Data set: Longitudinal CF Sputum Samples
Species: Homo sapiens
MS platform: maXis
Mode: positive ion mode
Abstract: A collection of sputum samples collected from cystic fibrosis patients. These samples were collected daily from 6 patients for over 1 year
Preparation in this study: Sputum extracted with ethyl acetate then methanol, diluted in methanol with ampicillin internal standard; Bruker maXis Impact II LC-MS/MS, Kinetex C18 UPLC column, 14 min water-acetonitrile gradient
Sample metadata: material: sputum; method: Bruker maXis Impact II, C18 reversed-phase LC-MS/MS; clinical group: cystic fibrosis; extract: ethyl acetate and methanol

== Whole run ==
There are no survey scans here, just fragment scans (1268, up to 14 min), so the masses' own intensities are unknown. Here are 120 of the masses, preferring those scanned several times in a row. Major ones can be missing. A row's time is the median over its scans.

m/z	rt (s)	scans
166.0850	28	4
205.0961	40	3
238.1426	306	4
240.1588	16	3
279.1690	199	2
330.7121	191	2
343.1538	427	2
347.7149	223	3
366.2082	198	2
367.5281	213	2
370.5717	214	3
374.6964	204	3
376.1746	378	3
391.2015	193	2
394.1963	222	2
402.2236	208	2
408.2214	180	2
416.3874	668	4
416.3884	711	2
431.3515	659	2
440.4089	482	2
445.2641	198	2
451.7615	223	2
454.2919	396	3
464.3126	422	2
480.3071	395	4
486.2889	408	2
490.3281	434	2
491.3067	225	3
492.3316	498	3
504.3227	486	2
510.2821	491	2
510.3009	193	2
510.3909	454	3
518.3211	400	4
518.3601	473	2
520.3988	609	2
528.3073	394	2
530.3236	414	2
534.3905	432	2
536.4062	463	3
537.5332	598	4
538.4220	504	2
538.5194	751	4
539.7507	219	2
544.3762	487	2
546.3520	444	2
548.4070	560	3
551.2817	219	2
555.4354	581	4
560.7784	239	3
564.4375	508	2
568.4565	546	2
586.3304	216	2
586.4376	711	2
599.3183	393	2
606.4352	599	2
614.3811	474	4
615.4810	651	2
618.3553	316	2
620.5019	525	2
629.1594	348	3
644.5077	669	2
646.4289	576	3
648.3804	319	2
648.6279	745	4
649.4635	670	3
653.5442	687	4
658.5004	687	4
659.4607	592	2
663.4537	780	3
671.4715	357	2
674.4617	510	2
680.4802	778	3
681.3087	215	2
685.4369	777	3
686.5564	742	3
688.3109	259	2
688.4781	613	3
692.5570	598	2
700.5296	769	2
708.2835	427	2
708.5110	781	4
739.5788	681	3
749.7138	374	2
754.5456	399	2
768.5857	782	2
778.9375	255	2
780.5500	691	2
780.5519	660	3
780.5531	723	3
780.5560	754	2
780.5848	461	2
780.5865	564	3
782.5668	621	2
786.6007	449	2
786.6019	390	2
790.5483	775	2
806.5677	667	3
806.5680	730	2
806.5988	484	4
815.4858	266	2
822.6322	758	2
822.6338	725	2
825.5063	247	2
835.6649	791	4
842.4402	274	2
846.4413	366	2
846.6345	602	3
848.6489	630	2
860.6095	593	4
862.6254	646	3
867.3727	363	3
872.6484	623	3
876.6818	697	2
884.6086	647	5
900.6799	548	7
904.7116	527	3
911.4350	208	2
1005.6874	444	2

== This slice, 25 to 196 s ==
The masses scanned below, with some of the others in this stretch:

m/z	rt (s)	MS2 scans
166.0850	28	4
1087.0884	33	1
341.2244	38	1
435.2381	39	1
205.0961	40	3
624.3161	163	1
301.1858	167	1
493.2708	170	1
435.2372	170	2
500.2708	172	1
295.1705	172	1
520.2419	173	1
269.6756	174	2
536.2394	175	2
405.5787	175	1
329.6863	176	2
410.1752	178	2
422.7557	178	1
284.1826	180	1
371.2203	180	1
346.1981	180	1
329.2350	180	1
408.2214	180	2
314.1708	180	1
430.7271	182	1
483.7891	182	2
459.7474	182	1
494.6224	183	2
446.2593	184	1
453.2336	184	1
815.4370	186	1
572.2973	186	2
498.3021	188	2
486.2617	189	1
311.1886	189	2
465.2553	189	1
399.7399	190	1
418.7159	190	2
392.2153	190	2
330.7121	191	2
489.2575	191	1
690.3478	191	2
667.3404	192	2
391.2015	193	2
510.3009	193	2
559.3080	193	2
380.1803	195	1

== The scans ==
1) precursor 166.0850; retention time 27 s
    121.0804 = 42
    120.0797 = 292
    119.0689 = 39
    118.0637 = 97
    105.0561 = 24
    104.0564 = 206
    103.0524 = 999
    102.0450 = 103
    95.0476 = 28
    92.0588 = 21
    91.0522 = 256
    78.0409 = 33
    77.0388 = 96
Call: Best ion formula, uncertain: C9H12NO2+. This scan alone may not settle the call. Much of the strong signal is not assigned to this ion.

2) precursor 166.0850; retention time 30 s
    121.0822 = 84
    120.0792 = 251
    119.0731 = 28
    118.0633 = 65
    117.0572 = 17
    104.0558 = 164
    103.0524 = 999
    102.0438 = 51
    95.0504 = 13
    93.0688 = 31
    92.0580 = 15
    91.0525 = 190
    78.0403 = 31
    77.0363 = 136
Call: Best ion formula, uncertain: C9H12NO2+. This scan alone may not settle the call. Much of the strong signal is not assigned to this ion.

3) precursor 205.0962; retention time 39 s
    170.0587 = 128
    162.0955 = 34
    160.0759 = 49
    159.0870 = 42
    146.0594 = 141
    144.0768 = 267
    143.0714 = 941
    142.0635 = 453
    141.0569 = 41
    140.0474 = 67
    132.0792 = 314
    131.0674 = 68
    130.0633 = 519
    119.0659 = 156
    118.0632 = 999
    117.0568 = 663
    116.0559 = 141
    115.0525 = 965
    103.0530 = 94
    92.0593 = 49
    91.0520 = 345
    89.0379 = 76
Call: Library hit: Tryptophan; C11H12N2O2; [M+H]+; NC(Cc1c[nH]c2ccccc12)C(=O)O.
Peak formulas, by exact mass:
- 170.0587 C11H8NO+ loss of H2O + NH3
- 146.0594 C9H8NO+ loss of C2H5NO
- 143.0714 C10H9N+•
- 142.0635 C10H8N+ loss of CH5NO2
- 132.0792 C9H10N+ (piece *Cc1c[nH]c2ccccc12)
- 130.0633 C9H8N+ indolylmethyl (quinolinium)
- 117.0568 C8H7N+•
- 115.0525 C9H7+ loss of C2H6N2O2
- 103.0530 C8H7+ loss of C3H6N2O2
- 89.0379 C7H5+ loss of C4H8N2O2

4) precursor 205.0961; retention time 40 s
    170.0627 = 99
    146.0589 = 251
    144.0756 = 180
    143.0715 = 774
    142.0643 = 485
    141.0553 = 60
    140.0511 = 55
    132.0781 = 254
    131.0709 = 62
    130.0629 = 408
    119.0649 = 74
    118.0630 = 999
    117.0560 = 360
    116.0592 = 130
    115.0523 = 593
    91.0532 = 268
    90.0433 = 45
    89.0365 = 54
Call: Best ion formula, uncertain: C11H13N2O2+. This scan alone may not settle the call. Much of the strong signal is not assigned to this ion.

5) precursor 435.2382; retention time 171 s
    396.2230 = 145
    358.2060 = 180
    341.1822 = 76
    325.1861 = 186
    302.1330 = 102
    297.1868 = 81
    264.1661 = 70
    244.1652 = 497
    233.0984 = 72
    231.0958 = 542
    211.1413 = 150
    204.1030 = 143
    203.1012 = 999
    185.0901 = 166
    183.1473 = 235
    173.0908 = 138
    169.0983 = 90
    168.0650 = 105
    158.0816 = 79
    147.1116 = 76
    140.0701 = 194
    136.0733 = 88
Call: Reads as magnesium adduct ion (MgC15H38N3O8Na+).

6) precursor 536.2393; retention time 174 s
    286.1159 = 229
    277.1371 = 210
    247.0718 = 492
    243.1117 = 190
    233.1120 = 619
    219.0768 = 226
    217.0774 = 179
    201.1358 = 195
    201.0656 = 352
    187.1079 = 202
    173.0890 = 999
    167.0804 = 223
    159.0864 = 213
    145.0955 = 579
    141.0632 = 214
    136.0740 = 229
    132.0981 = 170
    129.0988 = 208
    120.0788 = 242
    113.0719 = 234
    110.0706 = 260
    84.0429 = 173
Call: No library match. Formula: undetermined. Fragments with one fitting formula: 145.0955 C6H13N2O2+, 84.0429 C4H6NO+.

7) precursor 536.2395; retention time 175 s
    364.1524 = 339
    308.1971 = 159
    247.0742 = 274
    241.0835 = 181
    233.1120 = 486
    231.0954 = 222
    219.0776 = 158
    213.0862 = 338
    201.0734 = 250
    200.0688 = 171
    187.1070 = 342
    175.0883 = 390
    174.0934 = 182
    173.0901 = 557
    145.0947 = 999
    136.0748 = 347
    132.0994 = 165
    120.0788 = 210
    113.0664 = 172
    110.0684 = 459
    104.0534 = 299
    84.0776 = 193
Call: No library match. Formula: undetermined. Fragments with one fitting formula: 173.0901 C7H13N2O3+.

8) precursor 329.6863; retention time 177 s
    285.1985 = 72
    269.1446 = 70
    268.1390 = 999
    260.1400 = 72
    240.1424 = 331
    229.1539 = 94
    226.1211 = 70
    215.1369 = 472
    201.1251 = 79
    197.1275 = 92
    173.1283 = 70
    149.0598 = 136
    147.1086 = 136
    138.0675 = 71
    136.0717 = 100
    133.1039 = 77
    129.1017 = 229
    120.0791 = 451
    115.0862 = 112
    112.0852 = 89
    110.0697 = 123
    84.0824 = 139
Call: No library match. Formula: undetermined. Fragments with one fitting formula: 129.1017 C6H13N2O+, 120.0791 C8H10N+, 115.0862 C5H11N2O+, 110.0697 C5H8N3+.

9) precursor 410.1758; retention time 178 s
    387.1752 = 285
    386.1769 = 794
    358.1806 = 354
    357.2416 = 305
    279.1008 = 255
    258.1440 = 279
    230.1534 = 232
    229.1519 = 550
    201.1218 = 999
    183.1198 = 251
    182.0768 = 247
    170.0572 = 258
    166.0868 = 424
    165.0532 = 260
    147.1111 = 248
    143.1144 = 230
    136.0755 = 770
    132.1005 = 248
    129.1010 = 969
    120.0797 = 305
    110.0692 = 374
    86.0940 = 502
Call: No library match. Formula: undetermined. Fragments with one fitting formula: 147.1111 C6H15N2O2+, 136.0755 C8H10NO+, 120.0797 C8H10N+.

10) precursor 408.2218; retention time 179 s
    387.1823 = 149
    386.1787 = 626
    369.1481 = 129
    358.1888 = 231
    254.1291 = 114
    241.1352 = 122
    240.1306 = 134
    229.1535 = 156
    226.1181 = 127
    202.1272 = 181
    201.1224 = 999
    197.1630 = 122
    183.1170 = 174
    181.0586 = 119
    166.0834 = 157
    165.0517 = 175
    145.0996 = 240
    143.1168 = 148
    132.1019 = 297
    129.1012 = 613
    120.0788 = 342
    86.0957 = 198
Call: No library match. Formula: undetermined. Fragments with one fitting formula: 145.0996 C11H13+, 132.1019 C6H14NO2+, 86.0957 C5H12N+.

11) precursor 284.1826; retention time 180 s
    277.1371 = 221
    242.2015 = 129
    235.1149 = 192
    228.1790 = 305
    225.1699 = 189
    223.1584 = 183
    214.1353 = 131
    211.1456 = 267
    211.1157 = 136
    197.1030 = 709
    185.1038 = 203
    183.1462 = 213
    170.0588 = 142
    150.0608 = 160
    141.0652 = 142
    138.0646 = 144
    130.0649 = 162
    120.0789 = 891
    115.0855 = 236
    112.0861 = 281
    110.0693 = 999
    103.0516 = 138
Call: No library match. Formula: undetermined.

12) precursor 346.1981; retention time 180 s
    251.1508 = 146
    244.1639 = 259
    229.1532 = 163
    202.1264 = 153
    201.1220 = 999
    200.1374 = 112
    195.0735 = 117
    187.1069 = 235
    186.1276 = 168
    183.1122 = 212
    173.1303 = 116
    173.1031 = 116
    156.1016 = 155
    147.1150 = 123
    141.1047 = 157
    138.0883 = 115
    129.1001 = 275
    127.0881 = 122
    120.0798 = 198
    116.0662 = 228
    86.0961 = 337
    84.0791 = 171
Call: C15H28N3O6+; most likely C15H27N3O6 as [M+H]+. No structure assigned. This scan alone may not settle the call.
Peak formulas, by exact mass:
- 251.1508 C14H21NO3+•
- 244.1639 C11H22N3O3+ loss of C4H6O3
- 229.1532 C11H21N2O3+ loss of C4H7NO3
- 201.1220 C9H17N2O3+ loss of C6H11NO3
- 200.1374 C9H18N3O2+ loss of C6H10O4
- 187.1069 C8H15N2O3+ loss of C7H13NO3
- 183.1122 C9H15N2O2+ loss of C6H13NO4
- 173.1303 C13H17+
- 156.1016 C8H14NO2+ loss of C7H14N2O4
- 147.1150 C11H15+ loss of C4H13N3O6
- 120.0798 C8H10N+
- 86.0961 C5H12N+
Ranked candidates for C15H27N3O6 [M+H]+:
- 0.12 Asp-Ile-Val, CCC(C)C(NC(=O)C(N)CC(=O)O)C(=O)NC(C(=O)O)C(C)C
- 0.10 Asp-Leu-Val, CC(C)CC(NC(=O)C(N)CC(=O)O)C(=O)NC(C(=O)O)C(C)C
- 0.78 none of these

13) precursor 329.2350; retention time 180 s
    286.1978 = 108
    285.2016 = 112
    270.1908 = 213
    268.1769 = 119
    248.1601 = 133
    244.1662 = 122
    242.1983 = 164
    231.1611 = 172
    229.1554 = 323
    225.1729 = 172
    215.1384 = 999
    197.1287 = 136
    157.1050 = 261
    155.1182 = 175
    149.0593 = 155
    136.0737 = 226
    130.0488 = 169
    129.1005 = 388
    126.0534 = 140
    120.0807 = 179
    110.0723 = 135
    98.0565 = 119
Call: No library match. Formula: undetermined. Fragments with one fitting formula: 120.0807 C8H10N+.

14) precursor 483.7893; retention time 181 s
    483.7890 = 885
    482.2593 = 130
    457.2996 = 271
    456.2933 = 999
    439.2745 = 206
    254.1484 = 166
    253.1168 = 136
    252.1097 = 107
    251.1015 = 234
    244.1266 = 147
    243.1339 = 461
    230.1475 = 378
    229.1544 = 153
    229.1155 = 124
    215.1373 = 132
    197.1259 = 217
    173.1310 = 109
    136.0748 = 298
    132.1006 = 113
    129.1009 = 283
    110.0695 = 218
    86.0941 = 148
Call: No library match. Formula: undetermined. Fragments with one fitting formula: 173.1310 C13H17+.

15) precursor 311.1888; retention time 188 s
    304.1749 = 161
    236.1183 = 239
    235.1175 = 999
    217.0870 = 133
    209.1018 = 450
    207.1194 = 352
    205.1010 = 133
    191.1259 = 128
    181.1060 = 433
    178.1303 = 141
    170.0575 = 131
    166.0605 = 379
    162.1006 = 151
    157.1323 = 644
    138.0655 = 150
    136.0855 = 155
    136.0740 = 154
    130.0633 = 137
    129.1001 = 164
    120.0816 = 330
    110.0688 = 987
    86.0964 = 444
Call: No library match. Formula: undetermined. Fragments with one fitting formula: 162.1006 C9H12N3+, 136.0855 C7H10N3+, 86.0964 C5H12N+.

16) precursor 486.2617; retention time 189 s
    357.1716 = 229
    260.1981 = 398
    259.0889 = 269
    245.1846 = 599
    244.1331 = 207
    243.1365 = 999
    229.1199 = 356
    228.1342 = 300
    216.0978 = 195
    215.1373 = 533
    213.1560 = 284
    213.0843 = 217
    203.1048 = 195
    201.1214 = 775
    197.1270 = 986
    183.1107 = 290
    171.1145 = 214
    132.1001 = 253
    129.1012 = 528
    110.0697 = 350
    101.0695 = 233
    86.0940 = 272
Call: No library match. Formula: undetermined. Fragments with one fitting formula: 110.0697 C5H8N3+, 101.0695 C4H9N2O+.

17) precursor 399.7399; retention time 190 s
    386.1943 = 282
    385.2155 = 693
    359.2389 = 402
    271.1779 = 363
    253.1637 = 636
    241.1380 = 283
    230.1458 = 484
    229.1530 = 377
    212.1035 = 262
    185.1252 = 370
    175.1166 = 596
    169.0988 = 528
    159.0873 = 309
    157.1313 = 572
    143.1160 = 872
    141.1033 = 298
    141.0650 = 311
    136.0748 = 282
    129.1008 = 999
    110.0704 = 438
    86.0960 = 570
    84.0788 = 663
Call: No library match. Formula: undetermined. Fragments with one fitting formula: 141.0650 C6H9N2O2+, 110.0704 C5H8N3+, 86.0960 C5H12N+.

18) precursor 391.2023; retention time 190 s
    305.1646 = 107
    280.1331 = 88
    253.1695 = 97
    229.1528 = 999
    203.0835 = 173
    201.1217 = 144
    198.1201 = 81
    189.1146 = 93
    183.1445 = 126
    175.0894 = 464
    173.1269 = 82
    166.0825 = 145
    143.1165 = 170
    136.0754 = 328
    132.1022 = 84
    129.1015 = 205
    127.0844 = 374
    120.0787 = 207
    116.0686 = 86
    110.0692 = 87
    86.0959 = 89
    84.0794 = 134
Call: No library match. Formula: undetermined. Fragments with one fitting formula: 136.0754 C8H10NO+, 129.1015 C6H13N2O+, 86.0959 C5H12N+, 84.0794 C5H10N+.

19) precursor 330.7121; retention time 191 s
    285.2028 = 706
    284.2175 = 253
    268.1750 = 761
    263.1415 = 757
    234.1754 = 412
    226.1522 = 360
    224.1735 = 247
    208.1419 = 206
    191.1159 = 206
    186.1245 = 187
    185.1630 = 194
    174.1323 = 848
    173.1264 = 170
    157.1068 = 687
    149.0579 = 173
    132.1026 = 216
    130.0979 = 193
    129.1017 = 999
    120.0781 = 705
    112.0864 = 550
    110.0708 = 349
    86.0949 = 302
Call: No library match. Formula: undetermined. Fragments with one fitting formula: 129.1017 C6H13N2O+.

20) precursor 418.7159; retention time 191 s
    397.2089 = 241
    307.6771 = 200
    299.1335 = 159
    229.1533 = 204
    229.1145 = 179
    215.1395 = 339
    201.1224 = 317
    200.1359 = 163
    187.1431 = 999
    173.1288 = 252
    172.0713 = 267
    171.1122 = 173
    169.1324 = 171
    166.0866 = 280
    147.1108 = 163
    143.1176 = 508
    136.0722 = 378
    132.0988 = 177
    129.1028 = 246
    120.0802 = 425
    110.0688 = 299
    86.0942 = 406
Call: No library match. Formula: undetermined. Fragments with one fitting formula: 143.1176 C7H15N2O+, 120.0802 C8H10N+.

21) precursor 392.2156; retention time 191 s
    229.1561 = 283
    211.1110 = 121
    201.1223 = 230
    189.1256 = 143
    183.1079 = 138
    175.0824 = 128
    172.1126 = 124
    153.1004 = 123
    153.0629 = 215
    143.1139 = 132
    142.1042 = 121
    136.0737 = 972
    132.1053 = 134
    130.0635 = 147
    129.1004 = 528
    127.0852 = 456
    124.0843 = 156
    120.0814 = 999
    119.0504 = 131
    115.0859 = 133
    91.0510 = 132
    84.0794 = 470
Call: Best ion formula, uncertain: C20H30N3O5+. This scan alone may not settle the call.

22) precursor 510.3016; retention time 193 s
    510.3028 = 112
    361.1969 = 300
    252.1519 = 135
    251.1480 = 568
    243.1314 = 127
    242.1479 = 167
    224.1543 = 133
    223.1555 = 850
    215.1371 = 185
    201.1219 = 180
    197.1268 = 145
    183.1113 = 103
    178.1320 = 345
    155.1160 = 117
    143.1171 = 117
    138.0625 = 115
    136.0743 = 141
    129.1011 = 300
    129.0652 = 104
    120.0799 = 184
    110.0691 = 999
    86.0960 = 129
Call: C23H40N7O6+; most likely C23H39N7O6 as [M+H]+. No structure assigned.
Peak formulas, by exact mass:
- 510.3028 C23H40N7O6+ (precursor)
- 243.1314 C11H19N2O4+
- 242.1479 C11H20N3O3+
- 224.1543 C17H20+•
- 223.1555 C13H21NO2+•
- 215.1371 C10H19N2O3+
- 201.1219 C9H17N2O3+
- 197.1268 C10H17N2O2+
- 183.1113 C9H15N2O2+
- 178.1320 C10H16N3+
- 155.1160 C8H15N2O+
- 143.1171 C7H15N2O+
- 136.0743 C8H10NO+
- 129.1011 C6H13N2O+
- 129.0652 C5H9N2O2+
- 120.0799 C8H10N+
- 86.0960 C5H12N+

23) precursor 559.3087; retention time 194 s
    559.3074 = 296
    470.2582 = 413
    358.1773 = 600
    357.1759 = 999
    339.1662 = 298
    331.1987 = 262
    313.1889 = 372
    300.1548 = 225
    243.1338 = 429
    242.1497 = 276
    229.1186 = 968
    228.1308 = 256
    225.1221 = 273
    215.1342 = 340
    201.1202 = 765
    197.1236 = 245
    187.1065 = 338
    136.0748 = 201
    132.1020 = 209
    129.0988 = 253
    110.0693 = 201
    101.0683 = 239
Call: Best ion formula, uncertain: C24H43N6O9+. This scan alone may not settle the call.
Peak formulas, by exact mass:
- 559.3074 C24H43N6O9+ (precursor)
- 470.2582 C21H36N5O7+ loss of C3H7NO2
- 339.1662 C17H25NO6+•
- 331.1987 C19H27N2O3+
- 243.1338 C12H15N6+
- 229.1186 C11H13N6+
- 228.1308 C8H16N6O2+•
- 225.1221 C11H17N2O3+
- 197.1236 C5H17N4O4+
- 187.1065 C8H15N2O3+
- 136.0748 C8H10NO+

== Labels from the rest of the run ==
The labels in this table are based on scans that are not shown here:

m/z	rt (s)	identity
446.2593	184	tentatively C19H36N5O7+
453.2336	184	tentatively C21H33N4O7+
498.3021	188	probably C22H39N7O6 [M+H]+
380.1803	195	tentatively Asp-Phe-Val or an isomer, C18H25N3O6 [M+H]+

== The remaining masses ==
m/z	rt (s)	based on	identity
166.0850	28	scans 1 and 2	tentatively C9H12NO2+ (the spectrum may be mixed)
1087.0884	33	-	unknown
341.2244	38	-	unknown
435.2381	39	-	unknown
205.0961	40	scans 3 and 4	putatively Tryptophan, C11H12N2O2 [M+H]+
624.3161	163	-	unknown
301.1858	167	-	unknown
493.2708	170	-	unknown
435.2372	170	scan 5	probably a magnesium adduct ion
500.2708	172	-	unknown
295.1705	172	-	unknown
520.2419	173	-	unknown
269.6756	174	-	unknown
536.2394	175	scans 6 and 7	unknown
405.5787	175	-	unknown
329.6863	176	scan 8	unknown
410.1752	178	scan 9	unknown
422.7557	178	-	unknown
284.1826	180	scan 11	unknown
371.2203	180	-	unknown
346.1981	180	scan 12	probably C15H27N3O6 [M+H]+
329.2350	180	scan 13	unknown
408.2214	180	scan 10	unknown
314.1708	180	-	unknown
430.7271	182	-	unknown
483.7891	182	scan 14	unknown
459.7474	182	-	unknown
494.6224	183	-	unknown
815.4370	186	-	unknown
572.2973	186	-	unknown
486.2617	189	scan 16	unknown
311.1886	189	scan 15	unknown
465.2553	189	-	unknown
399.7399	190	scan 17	unknown
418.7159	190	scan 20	unknown
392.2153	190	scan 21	tentatively C20H30N3O5+
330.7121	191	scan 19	unknown
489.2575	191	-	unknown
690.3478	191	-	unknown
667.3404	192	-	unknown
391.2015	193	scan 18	unknown
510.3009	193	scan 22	probably C23H39N7O6 [M+H]+
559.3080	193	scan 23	tentatively C24H43N6O9+